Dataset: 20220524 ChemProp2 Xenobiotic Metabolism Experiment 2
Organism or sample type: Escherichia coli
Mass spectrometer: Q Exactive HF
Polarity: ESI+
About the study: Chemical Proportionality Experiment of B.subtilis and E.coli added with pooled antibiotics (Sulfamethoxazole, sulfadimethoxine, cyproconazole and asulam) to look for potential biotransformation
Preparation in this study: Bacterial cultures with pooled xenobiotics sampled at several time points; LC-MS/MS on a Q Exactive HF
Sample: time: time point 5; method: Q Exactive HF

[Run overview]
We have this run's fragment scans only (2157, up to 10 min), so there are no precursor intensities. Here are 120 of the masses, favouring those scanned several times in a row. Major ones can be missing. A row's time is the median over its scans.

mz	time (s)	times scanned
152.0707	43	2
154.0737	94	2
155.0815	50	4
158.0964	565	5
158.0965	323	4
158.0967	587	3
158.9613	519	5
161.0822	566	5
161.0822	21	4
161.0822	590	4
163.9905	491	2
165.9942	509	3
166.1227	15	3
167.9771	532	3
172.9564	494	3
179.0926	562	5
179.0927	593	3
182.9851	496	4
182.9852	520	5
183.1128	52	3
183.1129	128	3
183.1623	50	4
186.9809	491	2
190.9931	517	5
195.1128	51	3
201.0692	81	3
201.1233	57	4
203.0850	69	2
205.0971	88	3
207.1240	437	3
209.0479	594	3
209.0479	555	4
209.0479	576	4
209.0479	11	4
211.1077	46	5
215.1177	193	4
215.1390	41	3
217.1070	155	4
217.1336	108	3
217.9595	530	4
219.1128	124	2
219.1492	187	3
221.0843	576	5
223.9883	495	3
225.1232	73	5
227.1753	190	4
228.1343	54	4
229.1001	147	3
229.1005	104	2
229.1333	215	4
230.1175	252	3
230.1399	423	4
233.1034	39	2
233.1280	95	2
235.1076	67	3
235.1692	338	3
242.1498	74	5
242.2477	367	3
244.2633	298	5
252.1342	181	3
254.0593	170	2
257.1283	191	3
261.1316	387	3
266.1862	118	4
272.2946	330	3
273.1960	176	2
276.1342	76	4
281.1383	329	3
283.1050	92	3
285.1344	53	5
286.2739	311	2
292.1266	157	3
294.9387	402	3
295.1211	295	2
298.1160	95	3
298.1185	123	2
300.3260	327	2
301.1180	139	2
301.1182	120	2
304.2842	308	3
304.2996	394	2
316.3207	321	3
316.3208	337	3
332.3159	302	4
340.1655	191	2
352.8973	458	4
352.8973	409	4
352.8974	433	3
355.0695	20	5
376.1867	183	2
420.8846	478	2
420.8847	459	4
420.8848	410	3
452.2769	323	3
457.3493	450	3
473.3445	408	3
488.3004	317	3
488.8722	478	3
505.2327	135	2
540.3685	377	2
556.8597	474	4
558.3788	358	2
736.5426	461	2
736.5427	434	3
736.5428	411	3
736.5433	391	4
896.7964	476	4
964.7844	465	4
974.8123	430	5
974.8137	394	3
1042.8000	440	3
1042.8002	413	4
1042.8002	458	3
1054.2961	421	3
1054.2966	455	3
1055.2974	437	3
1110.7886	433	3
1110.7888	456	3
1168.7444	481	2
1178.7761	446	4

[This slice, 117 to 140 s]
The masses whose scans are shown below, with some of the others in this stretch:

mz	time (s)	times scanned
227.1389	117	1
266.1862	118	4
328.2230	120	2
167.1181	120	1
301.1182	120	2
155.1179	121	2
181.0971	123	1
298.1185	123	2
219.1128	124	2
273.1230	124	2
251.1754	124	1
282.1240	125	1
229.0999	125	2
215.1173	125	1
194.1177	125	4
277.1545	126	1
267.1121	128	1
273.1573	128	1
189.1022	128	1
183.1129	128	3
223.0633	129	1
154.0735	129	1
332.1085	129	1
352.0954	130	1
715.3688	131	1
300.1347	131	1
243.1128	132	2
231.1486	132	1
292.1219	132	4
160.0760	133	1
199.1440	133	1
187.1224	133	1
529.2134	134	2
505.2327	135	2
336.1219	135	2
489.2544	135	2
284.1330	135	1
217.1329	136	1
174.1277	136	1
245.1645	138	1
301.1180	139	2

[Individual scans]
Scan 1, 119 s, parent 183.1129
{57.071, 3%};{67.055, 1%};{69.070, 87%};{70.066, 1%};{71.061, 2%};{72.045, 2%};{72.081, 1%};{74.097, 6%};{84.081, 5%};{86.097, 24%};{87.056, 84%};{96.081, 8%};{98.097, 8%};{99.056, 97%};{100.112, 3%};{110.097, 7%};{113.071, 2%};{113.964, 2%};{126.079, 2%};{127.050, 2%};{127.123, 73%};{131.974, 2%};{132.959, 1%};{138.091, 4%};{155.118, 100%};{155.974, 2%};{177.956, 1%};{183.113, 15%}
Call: Tentative composition C9H15N2O2+. (p = 0.76).
Fragment ions:
69.070 C5H9+ loss of C4H6N2O2
74.097 C4H12N+ loss of C5H3NO2
84.081 C5H10N+ loss of C4H5NO2
86.097 C5H12N+ loss of C4H3NO2
87.056 C3H7N2O+ loss of C6H8O
96.081 C6H10N+ loss of C3H5NO2
98.097 C6H12N+ loss of C3H3NO2
99.056 C4H7N2O+ loss of C5H8O
110.097 C7H12N+ loss of C2H3NO2
127.123 C7H15N2+ loss of C2O2
138.091 C8H12NO+ loss of CH3NO
155.118 C8H15N2O+ loss of CO
183.113 C9H15N2O2+ (precursor)
Possible structures for C9H14N2O2 [M+H]+ (probability):
Cyclo-(dehydroAla-Ile), C=C1NC(=O)C(C(C)CC)NC1=O (0.08)
Cyclo(dehydroala-Leu), C=C1NC(=O)C(CC(C)C)NC1=O (0.05)
something else (0.87)

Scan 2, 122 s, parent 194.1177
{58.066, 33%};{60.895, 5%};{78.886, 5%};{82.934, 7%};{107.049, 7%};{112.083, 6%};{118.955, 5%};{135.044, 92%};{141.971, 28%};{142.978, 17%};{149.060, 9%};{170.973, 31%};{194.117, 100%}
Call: Ion formula C11H16NO2+; adduct and structure open. This scan alone may not settle the call. (p = 0.97).
Fragment ions:
58.066 C3H8N+ loss of C8H8O2
107.049 C7H7O+ loss of C4H9NO
135.044 C8H7O2+ loss of C3H9N
149.060 C9H9O2+ loss of C2H7N
194.117 C11H16NO2+ (precursor)

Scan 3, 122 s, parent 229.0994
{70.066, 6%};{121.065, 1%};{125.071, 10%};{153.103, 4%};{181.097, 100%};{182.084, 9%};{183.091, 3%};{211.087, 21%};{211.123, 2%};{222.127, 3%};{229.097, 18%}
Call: Ion C13H13N2O2+, likely [M+H]+ of C13H12N2O2; structure open.

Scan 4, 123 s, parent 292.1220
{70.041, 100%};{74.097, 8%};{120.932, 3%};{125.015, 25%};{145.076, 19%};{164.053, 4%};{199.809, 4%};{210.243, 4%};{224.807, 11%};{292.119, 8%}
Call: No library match. No formula scored well. By mass alone: 145.076 C9H9N2+, 74.097 C4H12N+.

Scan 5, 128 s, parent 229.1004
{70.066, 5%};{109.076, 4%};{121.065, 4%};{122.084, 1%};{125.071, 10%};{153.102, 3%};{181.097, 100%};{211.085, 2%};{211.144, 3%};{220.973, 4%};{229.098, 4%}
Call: Ion formula C10H17N2O2S+; adduct and structure open. This scan alone may not settle the call. (p = 0.98).
Fragment ions:
70.066 C4H8N+ loss of C6H9NO2S
121.065 C8H9O+ loss of C2H8N2OS
125.071 C6H9N2O+ loss of C4H8OS
181.097 C9H13N2O2+ loss of CH4S
229.098 C10H17N2O2S+ (precursor)

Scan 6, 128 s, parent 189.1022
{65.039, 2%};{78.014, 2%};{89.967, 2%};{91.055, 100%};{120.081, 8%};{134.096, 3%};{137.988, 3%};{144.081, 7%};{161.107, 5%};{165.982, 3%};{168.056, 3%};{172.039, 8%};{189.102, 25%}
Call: Ion C11H13N2O+, likely [M+H]+ of C11H12N2O; structure open. (p = 0.97).
Fragment ions:
91.055 C7H7+ loss of C4H6N2O
120.081 C8H10N+ loss of C3H3NO
144.081 C10H10N+ loss of CH3NO
161.107 C10H13N2+ loss of CO
189.102 C11H13N2O+ (precursor)
Possible structures for C11H12N2O [M+H]+ (probability):
(1-benzylimidazol-2-yl)methanol, OCc1nccn1Cc1ccccc1 (0.12)
something else (0.88)

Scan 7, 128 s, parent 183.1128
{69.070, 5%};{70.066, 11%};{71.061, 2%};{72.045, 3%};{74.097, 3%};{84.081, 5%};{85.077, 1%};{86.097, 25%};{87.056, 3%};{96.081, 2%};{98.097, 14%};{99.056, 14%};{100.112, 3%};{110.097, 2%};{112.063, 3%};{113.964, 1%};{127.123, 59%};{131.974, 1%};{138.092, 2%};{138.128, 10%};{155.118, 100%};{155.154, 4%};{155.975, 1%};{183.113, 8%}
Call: Ion formula C9H15N2O2+; adduct and structure open. (p = 0.97). Class: Carboxylic acids and derivatives.
Fragment ions:
69.070 C5H9+ loss of C4H6N2O2
70.066 C4H8N+ loss of C5H7NO2
84.081 C5H10N+ loss of C4H5NO2
86.097 C5H12N+ loss of C4H3NO2
98.097 C6H12N+ loss of C3H3NO2
99.056 C4H7N2O+ loss of C5H8O
127.123 C7H15N2+ loss of C2O2
155.118 C8H15N2O+ loss of CO
183.113 C9H15N2O2+ (precursor)
Possible structures for C9H14N2O2 [M+H]+ (probability):
Cyclo(dehydroala-Leu), C=C1NC(=O)C(CC(C)C)NC1=O (0.22)
Cyclo-(dehydroAla-Ile), C=C1NC(=O)C(C(C)CC)NC1=O (0.04)
something else (0.74)

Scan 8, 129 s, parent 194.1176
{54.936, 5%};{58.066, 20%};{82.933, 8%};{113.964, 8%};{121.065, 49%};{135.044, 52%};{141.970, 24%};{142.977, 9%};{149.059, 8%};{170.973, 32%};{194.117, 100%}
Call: Ion C11H16NO2+, likely [M+H]+ of C11H15NO2; structure open. (p = 0.73).
Fragment ions:
58.066 C3H8N+ loss of C8H8O2
121.065 C8H9O+ loss of C3H7NO
135.044 C8H7O2+ loss of C3H9N
149.059 C9H9O2+ loss of C2H7N
194.117 C11H16NO2+ (precursor)

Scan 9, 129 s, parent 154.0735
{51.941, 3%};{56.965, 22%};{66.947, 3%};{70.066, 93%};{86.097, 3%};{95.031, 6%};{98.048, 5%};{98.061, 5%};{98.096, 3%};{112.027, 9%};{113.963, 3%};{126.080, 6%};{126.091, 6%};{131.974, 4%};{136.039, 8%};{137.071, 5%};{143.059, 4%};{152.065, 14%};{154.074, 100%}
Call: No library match. No formula scored well. Precursor loses C3H6 to 112.027. By mass alone: 137.071 C7H9N2O+, 98.061 C5H8NO+.

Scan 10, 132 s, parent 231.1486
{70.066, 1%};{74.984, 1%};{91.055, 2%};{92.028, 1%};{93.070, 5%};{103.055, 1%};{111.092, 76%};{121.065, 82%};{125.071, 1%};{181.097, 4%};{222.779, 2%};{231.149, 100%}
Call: Ion formula C14H19N2O+; adduct and structure open. (p = 0.99).
Fragment ions:
93.070 C7H9+ loss of C7H10N2O
111.092 C6H11N2+ loss of C8H8O
121.065 C8H9O+ loss of C6H10N2
231.149 C14H19N2O+ (precursor)

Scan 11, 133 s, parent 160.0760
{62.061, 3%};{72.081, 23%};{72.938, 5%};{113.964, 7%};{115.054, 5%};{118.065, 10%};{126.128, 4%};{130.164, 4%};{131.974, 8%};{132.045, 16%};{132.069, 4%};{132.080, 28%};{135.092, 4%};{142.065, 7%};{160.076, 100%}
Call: Ion formula C10H10NO+; adduct and structure open. (p = 1.00).
Fragment ions:
115.054 C9H7+ loss of CH3NO
118.065 C8H8N+ loss of C2H2O
132.045 C8H6NO+ loss of C2H4
132.080 C9H10N+ loss of CO
142.065 C10H8N+ loss of H2O
160.076 C10H10NO+ (precursor)
Possible structures for C10H9NO [M+H]+ (probability):
Indole-3-acetaldehyde, O=CCc1c[nH]c2ccccc12 (0.38)
something else (0.62)

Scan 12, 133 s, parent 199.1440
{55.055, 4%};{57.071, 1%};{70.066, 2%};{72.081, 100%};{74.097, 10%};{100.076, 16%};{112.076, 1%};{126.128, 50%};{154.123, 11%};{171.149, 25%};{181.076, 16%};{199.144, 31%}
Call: Ion formula C10H19N2O2+; adduct and structure open. (p = 1.00). Class: Carboxylic acids and derivatives.
Fragment ions:
55.055 C4H7+ loss of C6H12N2O2
72.081 C4H10N+ loss of C6H9NO2
74.097 C4H12N+ loss of C6H7NO2
100.076 C5H10NO+ loss of C5H9NO
126.128 C8H16N+ loss of C2H3NO2
154.123 C9H16NO+ loss of CH3NO
171.149 C9H19N2O+ loss of CO
199.144 C10H19N2O2+ (precursor)

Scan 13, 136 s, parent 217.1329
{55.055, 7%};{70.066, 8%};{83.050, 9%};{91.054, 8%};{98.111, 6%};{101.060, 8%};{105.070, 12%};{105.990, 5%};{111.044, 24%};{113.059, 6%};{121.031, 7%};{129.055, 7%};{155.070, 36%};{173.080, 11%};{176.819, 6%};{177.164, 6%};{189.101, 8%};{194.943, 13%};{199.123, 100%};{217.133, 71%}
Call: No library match. No formula scored well. Precursor loses H2O to 199.123. By mass alone: 105.070 C8H9+, 91.054 C7H7+, 83.050 C5H7O+, 70.066 C4H8N+, 55.055 C4H7+.

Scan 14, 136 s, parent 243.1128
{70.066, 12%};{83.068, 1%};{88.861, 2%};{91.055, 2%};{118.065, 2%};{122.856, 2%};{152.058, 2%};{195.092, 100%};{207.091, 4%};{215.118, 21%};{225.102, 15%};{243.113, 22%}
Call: Tentatively Fusarindole C, OCCC(O)c1nccc2c1[nH]c1ccccc12 (C14H14N2O2, [M+H]+). (p = 0.68).
Fragment ions:
70.066 C4H8N+ loss of C10H7NO2
195.092 C13H11N2+ loss of CH4O2
215.118 C13H15N2O+ loss of CO
225.102 C14H13N2O+ loss of H2O
243.113 C14H15N2O2+ (precursor)
Possible structures for C14H14N2O2 [M+H]+ (probability):
Fusarindole C, OCCC(O)c1nccc2c1[nH]c1ccccc12 (0.68)
something else (0.32)

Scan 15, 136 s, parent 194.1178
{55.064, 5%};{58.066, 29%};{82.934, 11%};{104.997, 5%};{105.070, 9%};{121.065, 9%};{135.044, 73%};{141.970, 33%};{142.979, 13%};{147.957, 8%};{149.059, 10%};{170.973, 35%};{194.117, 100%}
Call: Ion C11H16NO2+, likely [M+H]+ of C11H15NO2; structure open. This scan alone may not settle the call. (p = 0.79).
Fragment ions:
58.066 C3H8N+ loss of C8H8O2
105.070 C8H9+ loss of C3H7NO2
121.065 C8H9O+ loss of C3H7NO
135.044 C8H7O2+ loss of C3H9N
149.059 C9H9O2+ loss of C2H7N
194.117 C11H16NO2+ (precursor)
Possible structures for C11H15NO2 [M+H]+ (probability):
2-hydroxy-N-(2-phenylethyl)propanamide, CC(O)C(=O)NCCc1ccccc1 (0.13)
something else (0.87)

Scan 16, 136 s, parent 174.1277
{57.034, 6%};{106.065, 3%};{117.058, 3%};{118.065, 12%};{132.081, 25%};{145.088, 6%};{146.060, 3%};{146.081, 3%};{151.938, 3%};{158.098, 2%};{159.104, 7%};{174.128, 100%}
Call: [M+H]+ of C12H15N, probably 2,2,4-Trimethyl-1,2-dihydroquinoline, CC1=CC(C)(C)Nc2ccccc21. (p = 0.76).
Fragment ions:
106.065 C7H8N+ loss of C5H8
117.058 C8H7N+•
118.065 C8H8N+ loss of C4H8
132.081 C9H10N+ loss of C3H6
145.088 C10H11N+•
159.104 C11H13N+•
174.128 C12H16N+ (precursor)
Possible structures for C12H15N [M+H]+ (probability):
2,2,4-Trimethyl-1,2-dihydroquinoline, CC1=CC(C)(C)Nc2ccccc21 (0.76)
something else (0.24)

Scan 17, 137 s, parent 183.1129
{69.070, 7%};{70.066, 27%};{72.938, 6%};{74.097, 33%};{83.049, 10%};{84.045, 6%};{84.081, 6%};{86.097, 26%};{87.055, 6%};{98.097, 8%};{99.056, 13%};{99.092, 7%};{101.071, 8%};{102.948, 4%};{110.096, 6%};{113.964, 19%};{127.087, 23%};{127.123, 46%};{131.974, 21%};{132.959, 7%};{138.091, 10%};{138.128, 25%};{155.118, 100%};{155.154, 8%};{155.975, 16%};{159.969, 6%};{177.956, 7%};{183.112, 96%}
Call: Tentative composition C9H15N2O2+. May be an in-source fragment. (p = 0.59).
Fragment ions:
69.070 C5H9+ loss of C4H6N2O2
70.066 C4H8N+ loss of C5H7NO2
74.097 C4H12N+ loss of C5H3NO2
83.049 C5H7O+ loss of C4H8N2O
84.045 C4H6NO+ loss of C5H9NO
84.081 C5H10N+ loss of C4H5NO2
86.097 C5H12N+ loss of C4H3NO2
87.055 C3H7N2O+ loss of C6H8O
98.097 C6H12N+ loss of C3H3NO2
99.056 C4H7N2O+ loss of C5H8O
99.092 C5H11N2+ loss of C4H4O2
101.071 C4H9N2O+ loss of C5H6O
110.096 C7H12N+ loss of C2H3NO2
127.087 C6H11N2O+ loss of C3H4O
127.123 C7H15N2+ loss of C2O2
138.091 C8H12NO+ loss of CH3NO
155.118 C8H15N2O+ loss of CO
183.112 C9H15N2O2+ (precursor)

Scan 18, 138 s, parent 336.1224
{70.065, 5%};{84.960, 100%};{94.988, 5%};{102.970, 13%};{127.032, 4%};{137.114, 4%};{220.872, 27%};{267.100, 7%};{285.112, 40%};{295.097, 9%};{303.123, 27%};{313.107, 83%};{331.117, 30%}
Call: Likely calcium adduct ion: CaC14H22N3O4+. (p = 0.66)

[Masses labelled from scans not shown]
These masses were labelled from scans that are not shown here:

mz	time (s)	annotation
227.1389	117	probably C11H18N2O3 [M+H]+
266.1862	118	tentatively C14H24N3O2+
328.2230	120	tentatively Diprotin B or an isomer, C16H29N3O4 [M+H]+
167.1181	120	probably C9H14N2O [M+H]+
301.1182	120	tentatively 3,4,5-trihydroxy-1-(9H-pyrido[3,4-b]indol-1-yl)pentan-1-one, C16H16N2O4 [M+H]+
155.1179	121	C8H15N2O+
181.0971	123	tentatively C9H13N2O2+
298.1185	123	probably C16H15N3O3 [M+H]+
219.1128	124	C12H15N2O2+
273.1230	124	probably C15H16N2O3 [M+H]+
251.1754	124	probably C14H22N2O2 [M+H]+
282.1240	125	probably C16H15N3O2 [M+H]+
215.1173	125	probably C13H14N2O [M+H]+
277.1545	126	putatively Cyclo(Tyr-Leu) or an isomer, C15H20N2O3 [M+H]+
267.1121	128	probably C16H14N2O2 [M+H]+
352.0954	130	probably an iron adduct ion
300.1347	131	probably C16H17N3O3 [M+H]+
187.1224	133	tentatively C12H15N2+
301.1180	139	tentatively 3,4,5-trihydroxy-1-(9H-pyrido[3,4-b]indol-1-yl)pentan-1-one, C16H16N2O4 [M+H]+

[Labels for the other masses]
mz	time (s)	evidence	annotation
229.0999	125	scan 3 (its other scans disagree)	probably C13H12N2O2 [M+H]+
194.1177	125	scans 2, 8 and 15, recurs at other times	probably C11H15NO2 [M+H]+ (perhaps background, or a peak's tail)
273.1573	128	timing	probably [M+Na]+ of the molecule that gives 251.1754 (C14H22N2O2)
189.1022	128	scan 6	probably C11H12N2O [M+H]+
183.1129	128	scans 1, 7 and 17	tentatively C9H15N2O2+
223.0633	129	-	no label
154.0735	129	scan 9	no label
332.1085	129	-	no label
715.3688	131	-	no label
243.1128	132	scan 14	tentatively Fusarindole C, C14H14N2O2 [M+H]+
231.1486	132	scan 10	C14H19N2O+
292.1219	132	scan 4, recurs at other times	no label (perhaps background, or a peak's tail)
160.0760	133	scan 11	C10H10NO+
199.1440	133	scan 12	C10H19N2O2+
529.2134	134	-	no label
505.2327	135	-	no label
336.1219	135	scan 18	probably a calcium adduct ion
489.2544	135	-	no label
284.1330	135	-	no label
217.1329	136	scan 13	no label
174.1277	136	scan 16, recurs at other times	likely 2,2,4-Trimethyl-1,2-dihydroquinoline, C12H15N [M+H]+, usually a lab contaminant (perhaps background, or a peak's tail)
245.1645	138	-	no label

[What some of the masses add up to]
- At 124 s, 2 masses probably come from one molecule, C14H22N2O2: 251.1754 [M+H]+ and 273.1573 [M+Na]+.